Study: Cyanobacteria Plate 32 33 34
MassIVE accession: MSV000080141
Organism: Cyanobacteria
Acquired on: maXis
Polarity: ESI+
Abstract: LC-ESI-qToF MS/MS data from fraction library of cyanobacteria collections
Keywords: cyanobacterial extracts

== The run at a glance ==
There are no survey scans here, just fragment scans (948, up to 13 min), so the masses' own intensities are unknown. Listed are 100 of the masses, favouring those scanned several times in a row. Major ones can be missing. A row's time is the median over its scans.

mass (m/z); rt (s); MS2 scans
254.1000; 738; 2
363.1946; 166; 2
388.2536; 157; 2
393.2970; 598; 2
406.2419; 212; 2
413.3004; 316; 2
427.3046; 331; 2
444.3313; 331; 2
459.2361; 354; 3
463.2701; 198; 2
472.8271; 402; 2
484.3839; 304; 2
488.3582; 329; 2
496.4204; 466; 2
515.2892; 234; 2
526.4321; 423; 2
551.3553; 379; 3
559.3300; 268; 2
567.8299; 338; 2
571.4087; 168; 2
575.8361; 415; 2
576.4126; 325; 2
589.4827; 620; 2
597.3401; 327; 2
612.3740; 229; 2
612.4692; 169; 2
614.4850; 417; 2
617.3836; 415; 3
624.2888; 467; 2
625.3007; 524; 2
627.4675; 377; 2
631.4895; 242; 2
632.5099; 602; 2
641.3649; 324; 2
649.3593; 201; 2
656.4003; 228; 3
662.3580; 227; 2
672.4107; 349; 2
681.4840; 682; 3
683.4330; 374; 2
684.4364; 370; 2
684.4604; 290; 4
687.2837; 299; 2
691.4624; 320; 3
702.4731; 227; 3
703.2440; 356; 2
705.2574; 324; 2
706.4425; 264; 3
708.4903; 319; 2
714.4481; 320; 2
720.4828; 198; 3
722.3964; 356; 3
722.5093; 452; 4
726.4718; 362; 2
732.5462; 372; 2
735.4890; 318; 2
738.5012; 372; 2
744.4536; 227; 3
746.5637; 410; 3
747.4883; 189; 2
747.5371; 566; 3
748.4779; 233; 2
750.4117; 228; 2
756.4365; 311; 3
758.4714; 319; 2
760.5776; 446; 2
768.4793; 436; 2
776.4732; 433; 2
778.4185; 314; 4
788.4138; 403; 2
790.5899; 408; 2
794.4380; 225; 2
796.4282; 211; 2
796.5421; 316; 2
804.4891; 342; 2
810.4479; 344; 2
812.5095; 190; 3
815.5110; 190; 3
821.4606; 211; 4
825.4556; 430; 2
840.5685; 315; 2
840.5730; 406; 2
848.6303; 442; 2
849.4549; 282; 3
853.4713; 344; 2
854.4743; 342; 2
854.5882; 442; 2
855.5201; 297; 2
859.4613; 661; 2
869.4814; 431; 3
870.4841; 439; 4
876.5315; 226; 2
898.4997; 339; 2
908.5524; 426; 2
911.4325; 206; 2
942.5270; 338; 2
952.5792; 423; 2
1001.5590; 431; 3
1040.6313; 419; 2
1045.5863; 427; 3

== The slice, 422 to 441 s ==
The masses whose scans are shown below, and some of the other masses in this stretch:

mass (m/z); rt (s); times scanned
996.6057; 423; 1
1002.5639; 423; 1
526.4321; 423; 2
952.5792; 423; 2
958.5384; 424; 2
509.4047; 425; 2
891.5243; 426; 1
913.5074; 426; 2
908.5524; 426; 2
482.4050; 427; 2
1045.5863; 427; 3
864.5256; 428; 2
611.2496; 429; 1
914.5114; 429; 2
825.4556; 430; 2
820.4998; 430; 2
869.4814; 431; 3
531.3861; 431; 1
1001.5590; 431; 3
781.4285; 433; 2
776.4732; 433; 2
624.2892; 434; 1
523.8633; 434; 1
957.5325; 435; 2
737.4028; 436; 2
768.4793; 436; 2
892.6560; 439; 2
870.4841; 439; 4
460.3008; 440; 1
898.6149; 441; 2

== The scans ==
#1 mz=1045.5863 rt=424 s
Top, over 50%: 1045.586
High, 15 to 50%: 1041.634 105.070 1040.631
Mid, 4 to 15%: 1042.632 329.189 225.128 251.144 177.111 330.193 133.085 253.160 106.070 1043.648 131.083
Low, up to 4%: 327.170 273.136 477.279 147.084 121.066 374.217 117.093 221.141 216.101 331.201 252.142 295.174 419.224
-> Small ions: 121.066 C8H9O+, 105.070 C8H9+.

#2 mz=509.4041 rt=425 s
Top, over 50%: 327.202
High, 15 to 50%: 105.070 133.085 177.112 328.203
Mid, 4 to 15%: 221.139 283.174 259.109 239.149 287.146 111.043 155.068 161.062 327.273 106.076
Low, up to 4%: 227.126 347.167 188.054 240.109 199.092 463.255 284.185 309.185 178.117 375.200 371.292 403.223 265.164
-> Likely formula C27H56O8 ([M+H]+, ion C27H57O8+).
Annotated peaks: m/z 327.202 C14H31O8+; m/z 283.174 C12H27O7+; m/z 239.149 C10H23O6+; m/z 105.070 C8H9+
Possible structures for C27H56O8 [M+H]+ (probability): 0.10 CCCCC(CCCC)(CCCC)OCCOCCOCCOCCOCCOCCOCCO; 0.08 CCCCCCCCCCCC(C)OCCOCCOCCOCCOCCOCCOCCO (in silico); 0.06 CCCCCCCC(CCCCC)OCCOCCOCCOCCOCCOCCOCCO; 0.76 not listed

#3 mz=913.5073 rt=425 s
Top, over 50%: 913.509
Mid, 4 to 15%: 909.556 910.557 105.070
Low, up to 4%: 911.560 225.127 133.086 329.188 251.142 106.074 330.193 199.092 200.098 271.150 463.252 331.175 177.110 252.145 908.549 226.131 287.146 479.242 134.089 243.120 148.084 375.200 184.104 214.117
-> Small ions: 133.086 C6H13O3+, 105.070 C8H9+. Possible markers: 133.086 (polyethylene glycol unit).

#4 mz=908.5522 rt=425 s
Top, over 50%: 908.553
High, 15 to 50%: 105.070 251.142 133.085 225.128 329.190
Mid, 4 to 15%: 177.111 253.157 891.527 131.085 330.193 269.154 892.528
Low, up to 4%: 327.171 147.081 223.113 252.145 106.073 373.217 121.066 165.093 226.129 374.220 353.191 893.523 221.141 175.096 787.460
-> Mass differences fit NH3 to 891.527. Small ions: 131.085 C10H11+, 121.066 C8H9O+, 105.070 C8H9+.

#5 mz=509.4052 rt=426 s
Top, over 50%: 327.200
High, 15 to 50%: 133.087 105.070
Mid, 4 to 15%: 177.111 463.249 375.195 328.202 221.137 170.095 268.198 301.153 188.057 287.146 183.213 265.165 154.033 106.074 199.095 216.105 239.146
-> Tentative composition C27H57O8+. This ion alone may not settle the call.
Annotated peaks: m/z 327.200 C14H31O8+; m/z 265.165 C12H25O6+; m/z 105.070 C8H9+

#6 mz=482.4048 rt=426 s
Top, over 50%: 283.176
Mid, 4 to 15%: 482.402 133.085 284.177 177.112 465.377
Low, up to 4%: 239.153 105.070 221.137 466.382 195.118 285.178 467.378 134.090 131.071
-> Likely formula C25H52O7 ([M+NH4]+, ion C25H56NO7+).
Annotated peaks: m/z 482.402 C25H56NO7+ (precursor); m/z 465.377 C25H53O7+; m/z 283.176 C12H27O7+
Possible structures for C25H52O7 [M+NH4]+ (probability): 0.24 CCCCCCCCCCCCCOCCOCCOCCOCCOCCOCCO; 0.08 CCCCCCCCCCCC(C)OCCOCCOCCOCCOCCOCCO (in silico); 0.68 not listed

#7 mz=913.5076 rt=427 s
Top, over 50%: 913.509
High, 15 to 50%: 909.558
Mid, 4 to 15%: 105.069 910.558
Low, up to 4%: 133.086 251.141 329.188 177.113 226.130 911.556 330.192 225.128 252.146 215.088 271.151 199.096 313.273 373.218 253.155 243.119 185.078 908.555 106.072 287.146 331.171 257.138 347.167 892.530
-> Small ions: 133.086 C6H13O3+, 105.069 C8H9+. Possible markers: 133.086 (polyethylene glycol unit).

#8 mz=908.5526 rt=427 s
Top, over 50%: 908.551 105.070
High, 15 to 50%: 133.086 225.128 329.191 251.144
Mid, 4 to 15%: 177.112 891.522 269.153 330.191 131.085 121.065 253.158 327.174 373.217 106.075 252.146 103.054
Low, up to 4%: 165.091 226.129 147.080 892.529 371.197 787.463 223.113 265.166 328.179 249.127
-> Mass differences fit NH3 to 891.522. Small ions: 133.086 C6H13O3+, 105.070 C8H9+, 103.054 C8H7+. Possible markers: 133.086 (polyethylene glycol unit).

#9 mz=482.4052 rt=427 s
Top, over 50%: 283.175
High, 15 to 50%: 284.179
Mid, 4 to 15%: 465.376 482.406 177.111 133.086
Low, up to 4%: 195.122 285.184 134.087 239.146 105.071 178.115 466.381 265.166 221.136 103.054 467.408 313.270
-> Likely formula C25H52O7 ([M+NH4]+, ion C25H56NO7+). Likely class: Organooxygen compounds.
Annotated peaks: m/z 482.406 C25H56NO7+ (precursor); m/z 465.376 C25H53O7+; m/z 283.175 C12H27O7+

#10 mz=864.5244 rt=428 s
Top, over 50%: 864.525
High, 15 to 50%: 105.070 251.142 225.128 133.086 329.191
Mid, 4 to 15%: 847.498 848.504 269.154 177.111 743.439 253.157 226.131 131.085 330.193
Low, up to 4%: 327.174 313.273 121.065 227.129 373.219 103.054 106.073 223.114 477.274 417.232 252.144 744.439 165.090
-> Mass differences fit NH3 to 847.498. Small ions: 131.085 C10H11+, 105.070 C8H9+, 103.054 C8H7+.

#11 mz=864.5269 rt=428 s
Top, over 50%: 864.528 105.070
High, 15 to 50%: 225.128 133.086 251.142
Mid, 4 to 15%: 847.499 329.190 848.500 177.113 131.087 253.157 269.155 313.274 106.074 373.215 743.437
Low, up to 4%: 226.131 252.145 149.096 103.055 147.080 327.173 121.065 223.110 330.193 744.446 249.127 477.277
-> Mass differences fit NH3 to 847.499. Small ions: 149.096 C10H13O+, 121.065 C8H9O+, 105.070 C8H9+, 103.055 C8H7+.

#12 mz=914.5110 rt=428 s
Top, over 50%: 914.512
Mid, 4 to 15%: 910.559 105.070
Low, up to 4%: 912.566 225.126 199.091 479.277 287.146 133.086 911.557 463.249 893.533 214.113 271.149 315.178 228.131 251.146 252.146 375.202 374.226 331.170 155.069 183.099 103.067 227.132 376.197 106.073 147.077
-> Small ions: 133.086 C6H13O3+, 105.070 C8H9+. Possible markers: 133.086 (polyethylene glycol unit).

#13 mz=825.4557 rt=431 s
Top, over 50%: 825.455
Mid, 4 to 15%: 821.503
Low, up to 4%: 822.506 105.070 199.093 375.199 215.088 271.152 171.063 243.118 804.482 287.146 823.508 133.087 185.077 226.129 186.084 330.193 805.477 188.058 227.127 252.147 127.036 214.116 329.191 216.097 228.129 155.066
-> Small ions: 105.070 C8H9+.

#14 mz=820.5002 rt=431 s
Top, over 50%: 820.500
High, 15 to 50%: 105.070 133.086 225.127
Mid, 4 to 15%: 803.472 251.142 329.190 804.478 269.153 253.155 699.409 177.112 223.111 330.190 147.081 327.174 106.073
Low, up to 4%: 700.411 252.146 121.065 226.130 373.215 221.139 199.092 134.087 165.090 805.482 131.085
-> Mass differences fit NH3 to 803.472. Small ions: 131.085 C10H11+, 105.070 C8H9+.

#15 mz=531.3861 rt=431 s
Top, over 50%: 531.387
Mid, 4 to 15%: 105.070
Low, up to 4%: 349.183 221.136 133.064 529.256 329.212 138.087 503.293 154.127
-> Tentative composition C27H56NaO8+. This ion alone may not settle the call.

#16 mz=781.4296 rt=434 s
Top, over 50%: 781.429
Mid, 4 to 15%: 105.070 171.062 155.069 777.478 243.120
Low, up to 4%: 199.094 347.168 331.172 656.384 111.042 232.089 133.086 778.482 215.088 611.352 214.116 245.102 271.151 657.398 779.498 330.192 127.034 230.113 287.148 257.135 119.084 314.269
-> Small ions: 105.070 C8H9+.

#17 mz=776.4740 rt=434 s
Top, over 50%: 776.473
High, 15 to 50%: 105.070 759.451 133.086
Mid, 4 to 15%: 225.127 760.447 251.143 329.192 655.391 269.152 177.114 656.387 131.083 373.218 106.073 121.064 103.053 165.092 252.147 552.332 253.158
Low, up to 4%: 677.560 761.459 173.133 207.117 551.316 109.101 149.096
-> Small ions: 173.133 C13H17+, 109.101 C8H13+, 105.070 C8H9+.

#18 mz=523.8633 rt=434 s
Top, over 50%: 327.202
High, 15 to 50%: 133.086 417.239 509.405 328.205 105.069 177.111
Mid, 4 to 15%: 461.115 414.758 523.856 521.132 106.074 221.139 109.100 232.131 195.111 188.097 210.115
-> Small ions: 133.086 C6H13O3+, 105.069 C8H9+. Possible markers: 133.086 (polyethylene glycol unit).

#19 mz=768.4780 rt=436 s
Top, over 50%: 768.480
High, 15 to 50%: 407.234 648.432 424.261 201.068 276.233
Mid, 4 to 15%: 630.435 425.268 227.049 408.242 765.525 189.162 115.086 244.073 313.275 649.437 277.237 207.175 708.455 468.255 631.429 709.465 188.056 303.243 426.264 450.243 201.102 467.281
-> Mass differences fit C2H4O2 to 708.455. Small ions: 115.086 C5H11N2O+.

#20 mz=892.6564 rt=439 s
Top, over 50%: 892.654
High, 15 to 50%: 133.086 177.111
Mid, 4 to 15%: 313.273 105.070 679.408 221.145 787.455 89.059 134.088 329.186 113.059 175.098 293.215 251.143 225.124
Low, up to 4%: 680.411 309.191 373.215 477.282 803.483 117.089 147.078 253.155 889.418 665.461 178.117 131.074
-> Likely formula C44H90O16 ([M+NH4]+, ion C44H94NO16+). Likely class: Organooxygen compounds. This scan alone may not settle the call.
Annotated peaks: m/z 892.654 C44H94NO16+ (precursor); m/z 679.408 C30H63O16+; m/z 373.215 C26H29O2+; m/z 313.273 C19H37O3+; m/z 309.191 C14H29O7+; m/z 293.215 C21H27N+•; m/z 251.143 C18H19O+; m/z 177.111 C8H17O4+; m/z 175.098 C11H13NO+•; m/z 133.086 C6H13O3+; m/z 113.059 C6H9O2+; m/z 105.070 C8H9+; m/z 89.059 C4H9O2+
Possible structures for C44H90O16 [M+NH4]+ (probability): 0.12 CCCCCCCCCCCCCCOCCOCCOCCOCCOCCOCCOCCOCCOCCOCCOCCOCCOCCOCCOCCO; 0.88 not listed

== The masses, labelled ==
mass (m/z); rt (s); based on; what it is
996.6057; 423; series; likely an ethoxylated polymer, one of a series 44.026 Da apart in neutral mass
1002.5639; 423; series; likely an ethoxylated polymer, one of a series 44.026 Da apart in neutral mass
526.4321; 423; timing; probably [M+NH4]+ of the molecule that gives 509.4047 (C27H56O8)
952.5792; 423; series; likely an ethoxylated polymer, one of a series 44.026 Da apart in neutral mass
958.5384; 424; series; likely an ethoxylated polymer, one of a series 44.026 Da apart in neutral mass
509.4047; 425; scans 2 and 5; probably C27H56O8 [M+H]+
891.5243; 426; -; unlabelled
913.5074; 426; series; likely an ethoxylated polymer, one of a series 44.026 Da apart in neutral mass
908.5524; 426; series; likely an ethoxylated polymer, one of a series 44.026 Da apart in neutral mass
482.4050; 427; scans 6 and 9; probably C25H52O7 [M+NH4]+
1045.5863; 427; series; likely an ethoxylated polymer, one of a series 44.026 Da apart in neutral mass
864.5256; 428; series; likely an ethoxylated polymer, one of a series 44.026 Da apart in neutral mass
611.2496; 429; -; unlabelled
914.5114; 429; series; likely an ethoxylated polymer, one of a series 44.026 Da apart in neutral mass
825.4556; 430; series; likely an ethoxylated polymer, one of a series 44.026 Da apart in neutral mass
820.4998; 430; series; likely an ethoxylated polymer, one of a series 44.026 Da apart in neutral mass
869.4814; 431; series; likely an ethoxylated polymer, one of a series 44.026 Da apart in neutral mass
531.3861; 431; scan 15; tentatively C27H56NaO8+
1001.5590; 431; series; likely an ethoxylated polymer, one of a series 44.026 Da apart in neutral mass
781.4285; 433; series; likely an ethoxylated polymer, one of a series 44.026 Da apart in neutral mass
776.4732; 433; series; likely an ethoxylated polymer, one of a series 44.026 Da apart in neutral mass
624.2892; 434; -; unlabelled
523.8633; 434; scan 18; unlabelled
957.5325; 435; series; likely an ethoxylated polymer, one of a series 44.026 Da apart in neutral mass
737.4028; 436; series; likely an ethoxylated polymer, one of a series 44.026 Da apart in neutral mass
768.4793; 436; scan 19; unlabelled
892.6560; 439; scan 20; probably C44H90O16 [M+NH4]+, in a PEG-type series, so probably a contaminant
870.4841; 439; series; likely an ethoxylated polymer, one of a series 44.026 Da apart in neutral mass
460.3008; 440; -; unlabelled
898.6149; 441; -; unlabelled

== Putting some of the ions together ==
- At 425 s, 2 masses probably come from one molecule, C27H56O8: 509.4047 [M+H]+ and 526.4321 [M+NH4]+.